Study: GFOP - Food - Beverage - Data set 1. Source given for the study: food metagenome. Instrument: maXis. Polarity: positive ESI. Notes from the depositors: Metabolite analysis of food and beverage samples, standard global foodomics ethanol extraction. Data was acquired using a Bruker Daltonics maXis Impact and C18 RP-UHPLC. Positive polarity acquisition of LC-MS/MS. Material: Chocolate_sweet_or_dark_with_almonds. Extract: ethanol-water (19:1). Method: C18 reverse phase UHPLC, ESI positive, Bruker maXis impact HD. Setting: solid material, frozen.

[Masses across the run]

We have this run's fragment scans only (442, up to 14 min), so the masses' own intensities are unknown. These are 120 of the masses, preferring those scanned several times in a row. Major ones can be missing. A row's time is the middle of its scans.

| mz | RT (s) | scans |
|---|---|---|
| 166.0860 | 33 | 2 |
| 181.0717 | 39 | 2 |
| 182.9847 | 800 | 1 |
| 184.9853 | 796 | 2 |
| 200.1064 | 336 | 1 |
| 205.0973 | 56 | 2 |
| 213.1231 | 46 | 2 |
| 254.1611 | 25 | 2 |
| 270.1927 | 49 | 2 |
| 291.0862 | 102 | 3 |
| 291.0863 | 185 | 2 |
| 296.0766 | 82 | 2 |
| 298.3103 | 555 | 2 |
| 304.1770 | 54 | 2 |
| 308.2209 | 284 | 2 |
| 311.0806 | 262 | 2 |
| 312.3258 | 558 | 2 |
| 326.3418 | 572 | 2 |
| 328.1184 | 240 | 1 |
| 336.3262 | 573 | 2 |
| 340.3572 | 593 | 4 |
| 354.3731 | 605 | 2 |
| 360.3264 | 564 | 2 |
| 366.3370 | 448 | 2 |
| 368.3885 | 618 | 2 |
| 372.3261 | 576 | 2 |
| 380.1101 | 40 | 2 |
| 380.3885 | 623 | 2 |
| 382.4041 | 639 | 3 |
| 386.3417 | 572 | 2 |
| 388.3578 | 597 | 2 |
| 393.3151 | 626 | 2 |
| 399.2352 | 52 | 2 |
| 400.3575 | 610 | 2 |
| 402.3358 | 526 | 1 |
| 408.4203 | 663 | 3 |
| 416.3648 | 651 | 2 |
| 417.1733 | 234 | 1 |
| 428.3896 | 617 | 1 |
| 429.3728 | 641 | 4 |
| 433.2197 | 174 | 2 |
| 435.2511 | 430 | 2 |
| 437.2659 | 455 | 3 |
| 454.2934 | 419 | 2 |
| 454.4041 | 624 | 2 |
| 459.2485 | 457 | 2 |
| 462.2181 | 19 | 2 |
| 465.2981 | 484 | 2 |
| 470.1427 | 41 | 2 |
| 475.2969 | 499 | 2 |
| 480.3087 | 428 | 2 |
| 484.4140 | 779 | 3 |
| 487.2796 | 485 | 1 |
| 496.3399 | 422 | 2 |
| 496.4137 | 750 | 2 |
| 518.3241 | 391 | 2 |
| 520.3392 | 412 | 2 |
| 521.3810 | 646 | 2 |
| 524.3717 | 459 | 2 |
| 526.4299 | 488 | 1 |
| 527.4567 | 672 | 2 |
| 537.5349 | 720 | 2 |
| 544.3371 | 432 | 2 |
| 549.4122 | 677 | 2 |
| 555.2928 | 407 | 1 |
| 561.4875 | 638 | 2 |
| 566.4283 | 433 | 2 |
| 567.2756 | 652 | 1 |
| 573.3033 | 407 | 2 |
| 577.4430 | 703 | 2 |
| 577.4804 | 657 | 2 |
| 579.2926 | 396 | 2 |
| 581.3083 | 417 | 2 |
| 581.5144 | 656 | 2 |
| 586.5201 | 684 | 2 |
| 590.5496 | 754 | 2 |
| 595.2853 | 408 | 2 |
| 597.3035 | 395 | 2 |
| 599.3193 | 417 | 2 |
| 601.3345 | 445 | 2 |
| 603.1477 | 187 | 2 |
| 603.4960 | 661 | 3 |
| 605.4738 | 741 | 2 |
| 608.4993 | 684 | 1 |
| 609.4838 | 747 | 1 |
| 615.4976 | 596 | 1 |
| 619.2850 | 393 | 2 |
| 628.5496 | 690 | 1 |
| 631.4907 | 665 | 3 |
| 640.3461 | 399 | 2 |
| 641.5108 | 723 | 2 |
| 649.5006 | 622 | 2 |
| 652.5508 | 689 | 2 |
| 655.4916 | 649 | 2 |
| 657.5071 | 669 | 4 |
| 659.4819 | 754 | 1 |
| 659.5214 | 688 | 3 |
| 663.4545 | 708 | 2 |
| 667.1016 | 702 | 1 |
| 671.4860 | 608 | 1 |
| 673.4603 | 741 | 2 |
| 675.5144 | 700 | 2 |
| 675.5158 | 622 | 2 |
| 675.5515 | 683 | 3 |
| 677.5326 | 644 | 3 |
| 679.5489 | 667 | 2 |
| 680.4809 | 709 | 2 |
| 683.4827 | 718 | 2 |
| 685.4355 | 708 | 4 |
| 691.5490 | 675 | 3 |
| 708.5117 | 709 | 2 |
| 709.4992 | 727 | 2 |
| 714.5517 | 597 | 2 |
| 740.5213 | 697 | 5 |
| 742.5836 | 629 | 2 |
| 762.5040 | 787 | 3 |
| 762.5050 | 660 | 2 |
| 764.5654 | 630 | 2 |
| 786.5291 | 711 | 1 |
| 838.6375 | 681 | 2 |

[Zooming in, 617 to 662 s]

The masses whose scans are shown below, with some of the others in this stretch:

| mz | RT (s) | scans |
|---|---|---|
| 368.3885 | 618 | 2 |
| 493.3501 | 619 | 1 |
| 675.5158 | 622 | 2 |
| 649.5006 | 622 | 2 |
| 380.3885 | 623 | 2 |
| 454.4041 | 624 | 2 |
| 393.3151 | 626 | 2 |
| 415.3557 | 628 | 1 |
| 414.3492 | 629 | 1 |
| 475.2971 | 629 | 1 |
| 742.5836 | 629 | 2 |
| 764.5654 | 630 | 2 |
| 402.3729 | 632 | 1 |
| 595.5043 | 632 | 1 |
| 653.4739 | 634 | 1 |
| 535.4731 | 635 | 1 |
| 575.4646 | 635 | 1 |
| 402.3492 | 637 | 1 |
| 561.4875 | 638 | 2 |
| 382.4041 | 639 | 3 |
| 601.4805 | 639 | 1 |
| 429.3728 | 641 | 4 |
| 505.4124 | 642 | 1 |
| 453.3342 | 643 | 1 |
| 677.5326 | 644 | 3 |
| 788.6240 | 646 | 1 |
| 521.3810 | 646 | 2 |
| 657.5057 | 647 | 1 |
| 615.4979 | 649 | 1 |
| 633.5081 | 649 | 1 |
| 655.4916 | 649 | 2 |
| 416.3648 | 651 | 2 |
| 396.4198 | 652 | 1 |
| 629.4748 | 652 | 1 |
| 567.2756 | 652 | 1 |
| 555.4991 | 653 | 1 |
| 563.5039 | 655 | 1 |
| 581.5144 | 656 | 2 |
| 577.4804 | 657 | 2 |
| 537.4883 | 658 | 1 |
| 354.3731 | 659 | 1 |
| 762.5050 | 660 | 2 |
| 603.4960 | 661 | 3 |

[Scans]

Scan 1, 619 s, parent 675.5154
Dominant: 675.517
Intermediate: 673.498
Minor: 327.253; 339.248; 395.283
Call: Tentative composition C39H72NaO7+. This scan alone may not settle the call.

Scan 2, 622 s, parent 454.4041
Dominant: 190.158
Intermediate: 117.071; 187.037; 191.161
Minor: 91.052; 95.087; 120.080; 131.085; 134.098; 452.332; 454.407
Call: Tentative composition C31H52NO+. Confidence 0.53.
Structure candidates for C31H51NO [M+H]+, most likely first:
CCCCCCCCC=CCCCCCCCC(=O)NC(=Cc1ccccc1)CCCCC (in silico) 0.10
other 0.90
Annotated peaks:
m/z 454.407 precursor
m/z 190.158 C13H20N+
m/z 131.085 C10H11+

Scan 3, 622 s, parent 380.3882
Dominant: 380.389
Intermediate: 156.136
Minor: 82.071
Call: Composition C25H50NO+; not identified further. This scan alone may not settle the call.

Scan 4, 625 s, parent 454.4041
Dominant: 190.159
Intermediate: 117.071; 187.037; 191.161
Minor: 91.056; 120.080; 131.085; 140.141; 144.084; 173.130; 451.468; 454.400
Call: Tentative composition C31H52NO+. Confidence 0.53.
Structure candidates for C31H51NO [M+H]+, most likely first:
CCCCCCCCC=CCCCCCCCC(=O)NC(=Cc1ccccc1)CCCCC (in silico) 0.10
other 0.90
Annotated peaks:
m/z 454.400 precursor
m/z 190.159 C13H20N+
m/z 131.085 C10H11+

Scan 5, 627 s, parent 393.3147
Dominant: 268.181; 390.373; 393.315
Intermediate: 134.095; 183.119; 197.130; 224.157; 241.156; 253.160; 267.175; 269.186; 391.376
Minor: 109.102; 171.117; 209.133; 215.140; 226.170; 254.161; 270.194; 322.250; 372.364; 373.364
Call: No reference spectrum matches. Formula: undetermined. Low-mass fragments fit 171.117 C13H15+, 134.095 C9H12N+.

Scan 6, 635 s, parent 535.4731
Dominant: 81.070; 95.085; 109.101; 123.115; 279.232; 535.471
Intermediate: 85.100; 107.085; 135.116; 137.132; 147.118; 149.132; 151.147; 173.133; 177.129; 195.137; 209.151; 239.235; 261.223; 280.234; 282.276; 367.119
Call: Composition C34H63O4+; not identified further. Confidence 0.92.
Annotated peaks:
m/z 535.471 precursor
m/z 239.235 C16H31O+
m/z 195.137 C12H19O2+
m/z 151.147 C11H19+
m/z 149.132 C11H17+
m/z 137.132 C10H17+
m/z 135.116 C10H15+
m/z 109.101 C8H13+
m/z 107.085 C8H11+
m/z 95.085 C7H11+
m/z 85.100 C6H13+
m/z 81.070 C6H9+

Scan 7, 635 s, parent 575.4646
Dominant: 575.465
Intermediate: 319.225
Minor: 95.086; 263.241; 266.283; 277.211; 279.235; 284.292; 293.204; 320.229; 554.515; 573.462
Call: Tentative composition C34H64NaO5+.

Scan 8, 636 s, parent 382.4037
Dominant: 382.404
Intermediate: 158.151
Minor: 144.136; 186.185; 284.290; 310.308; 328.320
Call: Composition C25H52NO+; not identified further. This scan alone may not settle the call.

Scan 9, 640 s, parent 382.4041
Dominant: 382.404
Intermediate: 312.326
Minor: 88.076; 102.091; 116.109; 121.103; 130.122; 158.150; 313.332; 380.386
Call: [M+H]+ of C25H51NO; probably amylamine-C20:0, CCCCCCCCCCCCCCCCCCCC(=O)NCCCCC or a near isomer. Confidence 0.83. Likely class: Fatty Acyls.
Structure candidates for C25H51NO [M+H]+, most likely first:
amylamine-C20:0, CCCCCCCCCCCCCCCCCCCC(=O)NCCCCC 0.23
CCCCCCCCCCCCCCCCCCCC(=O)NCC(C)CC (in silico) 0.05
CCCCCCCCCCCCCCCCCCCC(=O)NCCC(C)C (in silico) 0.03
other 0.69
Annotated peaks:
m/z 382.404 precursor
m/z 312.326 C20H42NO+ loss of C5H10
m/z 130.122 C7H16NO+
m/z 102.091 C5H12NO+
m/z 88.076 C4H10NO+

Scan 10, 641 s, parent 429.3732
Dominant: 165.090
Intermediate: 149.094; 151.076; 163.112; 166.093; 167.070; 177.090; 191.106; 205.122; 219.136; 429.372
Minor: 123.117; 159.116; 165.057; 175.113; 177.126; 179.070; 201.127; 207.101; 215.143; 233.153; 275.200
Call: Tentative composition C29H49O2+. Confidence 0.58.
Annotated peaks:
m/z 429.372 precursor
m/z 275.200 C18H27O2+
m/z 233.153 C15H21O2+
m/z 219.136 C14H19O2+
m/z 215.143 C15H19O+
m/z 205.122 C13H17O2+
m/z 201.127 C14H17O+
m/z 191.106 C12H15O2+
m/z 177.126 C12H17O+
m/z 177.090 C11H13O2+
m/z 165.090 C10H13O2+
m/z 163.112 C11H15O+
m/z 159.116 C12H15+
m/z 123.117 C9H15+

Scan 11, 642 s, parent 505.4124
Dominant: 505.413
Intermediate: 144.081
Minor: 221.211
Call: [M+Na]+ of C32H54N2O; probably Tryptamide 482.4, CCCCCCCCCCCCCCCCCCCCCC(=O)NCCc1c[nH]c2ccccc12 or a near isomer. Confidence 0.73. Likely class: Indoles and derivatives. Another ion of the same compound would help confirm this.
Annotated peaks:
m/z 505.413 precursor
m/z 144.081 C10H10N+

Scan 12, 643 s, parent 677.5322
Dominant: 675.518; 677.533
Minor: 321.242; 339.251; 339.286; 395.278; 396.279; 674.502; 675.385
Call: Composition C39H74NaO7+; not identified further. This scan alone may not settle the call.

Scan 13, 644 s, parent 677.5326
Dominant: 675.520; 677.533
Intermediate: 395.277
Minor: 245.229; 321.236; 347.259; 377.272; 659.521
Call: Reads as inorganic or metal-containing ion. Confidence 0.80.

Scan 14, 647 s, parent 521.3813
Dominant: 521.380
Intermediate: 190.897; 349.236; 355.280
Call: Tentative composition C29H54NaO6+.

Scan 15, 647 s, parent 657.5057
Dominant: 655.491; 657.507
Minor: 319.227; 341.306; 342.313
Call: Composition C39H70NaO6+; not identified further.

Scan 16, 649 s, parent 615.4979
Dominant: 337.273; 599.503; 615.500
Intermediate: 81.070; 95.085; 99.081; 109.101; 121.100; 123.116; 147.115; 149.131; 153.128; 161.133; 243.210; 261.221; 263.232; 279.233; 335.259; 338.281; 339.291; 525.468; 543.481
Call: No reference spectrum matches. Formula: undetermined. Low-mass fragments fit 149.131 C11H17+, 123.116 C9H15+, 109.101 C8H13+, 95.085 C7H11+, 81.070 C6H9+.

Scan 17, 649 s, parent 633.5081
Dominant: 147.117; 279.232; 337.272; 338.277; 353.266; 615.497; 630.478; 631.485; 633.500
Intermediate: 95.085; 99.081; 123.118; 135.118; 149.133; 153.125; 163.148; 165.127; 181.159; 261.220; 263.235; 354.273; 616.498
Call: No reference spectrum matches. Formula: undetermined. Low-mass fragments fit 165.127 C11H17O+, 163.148 C12H19+, 149.133 C11H17+, 147.117 C11H15+, 99.081 C6H11O+, 95.085 C7H11+.

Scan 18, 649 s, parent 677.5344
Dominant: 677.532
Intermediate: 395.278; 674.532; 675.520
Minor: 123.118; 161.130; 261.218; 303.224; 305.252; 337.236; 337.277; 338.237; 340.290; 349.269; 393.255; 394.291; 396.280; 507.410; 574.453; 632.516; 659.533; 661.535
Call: Tentative composition C39H74NaO7+. This scan alone may not settle the call.

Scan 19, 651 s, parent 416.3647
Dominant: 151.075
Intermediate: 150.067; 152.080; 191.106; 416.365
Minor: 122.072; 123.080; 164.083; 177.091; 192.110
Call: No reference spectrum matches. Ranked ion formulas (unconfirmed): C24H51NO2P+, score 0.08.

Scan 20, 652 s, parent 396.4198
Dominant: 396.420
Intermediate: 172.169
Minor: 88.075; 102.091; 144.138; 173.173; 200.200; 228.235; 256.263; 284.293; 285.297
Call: [M+H]+ of C26H53NO; a weak lead is N-octyloctadecanamide, CCCCCCCCCCCCCCCCCC(=O)NCCCCCCCC or something close to it. Confidence 0.52. Likely class: Fatty Acyls.
Structure candidates for C26H53NO [M+H]+, most likely first:
N-octyloctadecanamide, CCCCCCCCCCCCCCCCCC(=O)NCCCCCCCC 0.13
N-hexadecyldecanamide, CCCCCCCCCCCCCCCCNC(=O)CCCCCCCCC 0.12
16-methyl-N-octylheptadecanamide, CCCCCCCCNC(=O)CCCCCCCCCCCCCCC(C)C 0.07
N,N-dioctyldecanamide, CCCCCCCCCC(=O)N(CCCCCCCC)CCCCCCCC 0.04
other 0.64
Annotated peaks:
m/z 396.420 precursor
m/z 284.293 C18H38NO+
m/z 256.263 C16H34NO+
m/z 200.200 C12H26NO+
m/z 172.169 C10H22NO+
m/z 144.138 C8H18NO+
m/z 102.091 C5H12NO+
m/z 88.075 C4H10NO+

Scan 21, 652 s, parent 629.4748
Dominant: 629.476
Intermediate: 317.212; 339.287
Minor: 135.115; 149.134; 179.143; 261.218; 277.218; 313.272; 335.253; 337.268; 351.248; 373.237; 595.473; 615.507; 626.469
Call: Composition C37H66NaO6+; not identified further. This scan alone may not settle the call.

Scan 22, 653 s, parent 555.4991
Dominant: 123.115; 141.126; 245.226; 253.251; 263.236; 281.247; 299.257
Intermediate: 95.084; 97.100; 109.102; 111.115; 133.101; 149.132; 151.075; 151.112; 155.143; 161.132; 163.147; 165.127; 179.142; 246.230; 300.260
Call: Tentative composition C34H67O5+. Confidence 0.53.
Annotated peaks:
m/z 299.257 C18H35O3+
m/z 281.247 C18H33O2+
m/z 263.236 C18H31O+
m/z 253.251 C17H33O+
m/z 245.226 C18H29+
m/z 179.142 C12H19O+
m/z 165.127 C11H17O+
m/z 163.147 C12H19+
m/z 161.132 C12H17+
m/z 155.143 C10H19O+
m/z 151.112 C10H15O+
m/z 151.075 C9H11O2+
m/z 149.132 C11H17+
m/z 141.126 C9H17O+
m/z 133.101 C10H13+
m/z 123.115 C9H15+
m/z 109.102 C8H13+
m/z 97.100 C7H13+

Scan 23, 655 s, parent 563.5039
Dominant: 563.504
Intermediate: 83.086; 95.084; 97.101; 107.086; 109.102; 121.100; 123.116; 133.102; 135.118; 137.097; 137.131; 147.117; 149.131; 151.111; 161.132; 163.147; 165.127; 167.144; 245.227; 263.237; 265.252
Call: Tentative composition C36H67O4+. Confidence 0.86.
Annotated peaks:
m/z 563.504 precursor
m/z 265.252 C18H33O+
m/z 165.127 C11H17O+
m/z 163.147 C12H19+
m/z 161.132 C12H17+
m/z 151.111 C10H15O+
m/z 149.131 C11H17+
m/z 147.117 C11H15+
m/z 123.116 C9H15+
m/z 121.100 C9H13+
m/z 109.102 C8H13+
m/z 107.086 C8H11+
m/z 97.101 C7H13+
m/z 95.084 C7H11+
m/z 83.086 C6H11+

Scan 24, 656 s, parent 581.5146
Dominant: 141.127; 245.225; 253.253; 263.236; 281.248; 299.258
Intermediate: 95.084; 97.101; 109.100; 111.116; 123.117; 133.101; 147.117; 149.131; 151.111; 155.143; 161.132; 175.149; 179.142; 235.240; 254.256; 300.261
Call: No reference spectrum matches. Formula: undetermined. Low-mass fragments fit 161.132 C12H17+, 155.143 C10H19O+, 151.111 C10H15O+, 149.131 C11H17+, 147.117 C11H15+, 141.127 C9H17O+, 133.101 C10H13+, 123.117 C9H15+, 111.116 C8H15+, 109.100 C8H13+, 97.101 C7H13+.

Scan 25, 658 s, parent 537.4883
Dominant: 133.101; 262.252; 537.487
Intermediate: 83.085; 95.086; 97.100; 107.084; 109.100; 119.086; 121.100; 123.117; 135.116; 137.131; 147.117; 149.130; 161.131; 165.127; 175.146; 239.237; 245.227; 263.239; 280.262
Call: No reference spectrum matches. Formula: undetermined. Low-mass fragments fit 165.127 C11H17O+, 161.131 C12H17+, 135.116 C10H15+, 133.101 C10H13+, 123.117 C9H15+, 121.100 C9H13+, 119.086 C9H11+, 97.100 C7H13+, 83.085 C6H11+.

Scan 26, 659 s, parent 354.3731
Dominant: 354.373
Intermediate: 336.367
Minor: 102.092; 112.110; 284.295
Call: Composition C23H48NO+; not identified further.

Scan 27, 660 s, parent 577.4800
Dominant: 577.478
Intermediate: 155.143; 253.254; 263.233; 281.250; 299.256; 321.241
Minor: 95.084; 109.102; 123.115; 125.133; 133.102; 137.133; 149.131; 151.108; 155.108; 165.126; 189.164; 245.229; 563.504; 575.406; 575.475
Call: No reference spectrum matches. Formula: undetermined. Low-mass fragments fit 155.143 C10H19O+, 137.133 C10H17+.

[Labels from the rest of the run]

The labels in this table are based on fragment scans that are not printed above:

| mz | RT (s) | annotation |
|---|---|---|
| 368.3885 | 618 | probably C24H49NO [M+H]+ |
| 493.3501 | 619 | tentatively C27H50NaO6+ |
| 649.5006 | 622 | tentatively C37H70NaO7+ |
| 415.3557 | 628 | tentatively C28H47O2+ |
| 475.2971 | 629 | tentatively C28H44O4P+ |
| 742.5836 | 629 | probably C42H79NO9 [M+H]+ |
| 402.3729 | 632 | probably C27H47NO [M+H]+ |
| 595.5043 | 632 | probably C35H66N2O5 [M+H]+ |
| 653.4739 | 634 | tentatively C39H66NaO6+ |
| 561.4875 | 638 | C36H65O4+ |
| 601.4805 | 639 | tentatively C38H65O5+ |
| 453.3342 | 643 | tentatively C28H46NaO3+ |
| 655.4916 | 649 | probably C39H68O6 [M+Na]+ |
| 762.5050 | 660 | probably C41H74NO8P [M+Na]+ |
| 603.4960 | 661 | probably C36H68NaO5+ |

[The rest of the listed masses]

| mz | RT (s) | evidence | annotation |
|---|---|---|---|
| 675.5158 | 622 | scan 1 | tentatively C39H72NaO7+ |
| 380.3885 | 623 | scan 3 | probably C25H50NO+ |
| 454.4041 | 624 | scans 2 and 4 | tentatively C31H52NO+ |
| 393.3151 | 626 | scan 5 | unassigned |
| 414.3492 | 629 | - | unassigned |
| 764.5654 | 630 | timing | probably [M+Na]+ of the molecule that gives 742.5836 (C42H79NO9) |
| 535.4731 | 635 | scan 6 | C34H63O4+ |
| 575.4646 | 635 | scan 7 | tentatively C34H64NaO5+ |
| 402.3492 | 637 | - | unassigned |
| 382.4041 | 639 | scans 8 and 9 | likely amylamine-C20:0 or an isomer, C25H51NO [M+H]+ |
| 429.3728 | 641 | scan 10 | tentatively C29H49O2+ |
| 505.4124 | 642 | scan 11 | likely Tryptamide 482.4 or an isomer, C32H54N2O [M+Na]+ |
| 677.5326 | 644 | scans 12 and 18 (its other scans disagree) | probably C39H74NaO7+ |
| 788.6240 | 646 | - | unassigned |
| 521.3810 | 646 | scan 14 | tentatively C29H54NaO6+ |
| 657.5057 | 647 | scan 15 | probably C39H70NaO6+ |
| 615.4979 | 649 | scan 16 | unassigned |
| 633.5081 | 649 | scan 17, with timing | probably [M+H]+ of the molecule that gives 655.4916 (C39H68O6) |
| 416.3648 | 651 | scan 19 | unassigned |
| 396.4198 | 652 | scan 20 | tentatively N-octyloctadecanamide or an isomer, C26H53NO [M+H]+, usually a lab contaminant |
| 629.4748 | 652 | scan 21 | probably C37H66NaO6+ |
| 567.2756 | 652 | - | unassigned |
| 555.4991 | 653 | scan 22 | tentatively C34H67O5+ |
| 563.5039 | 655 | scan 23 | tentatively C36H67O4+ |
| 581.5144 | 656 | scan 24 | unassigned |
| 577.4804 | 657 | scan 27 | unassigned |
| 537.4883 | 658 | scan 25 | unassigned |
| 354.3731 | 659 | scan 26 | probably C23H48NO+ |

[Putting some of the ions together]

- At 629 s, 2 masses probably come from one molecule, C42H79NO9: 742.5836 [M+H]+ and 764.5654 [M+Na]+.
- At 649 s, 2 masses probably come from one molecule, C39H68O6: 655.4916 [M+Na]+ and 633.5081 [M+H]+.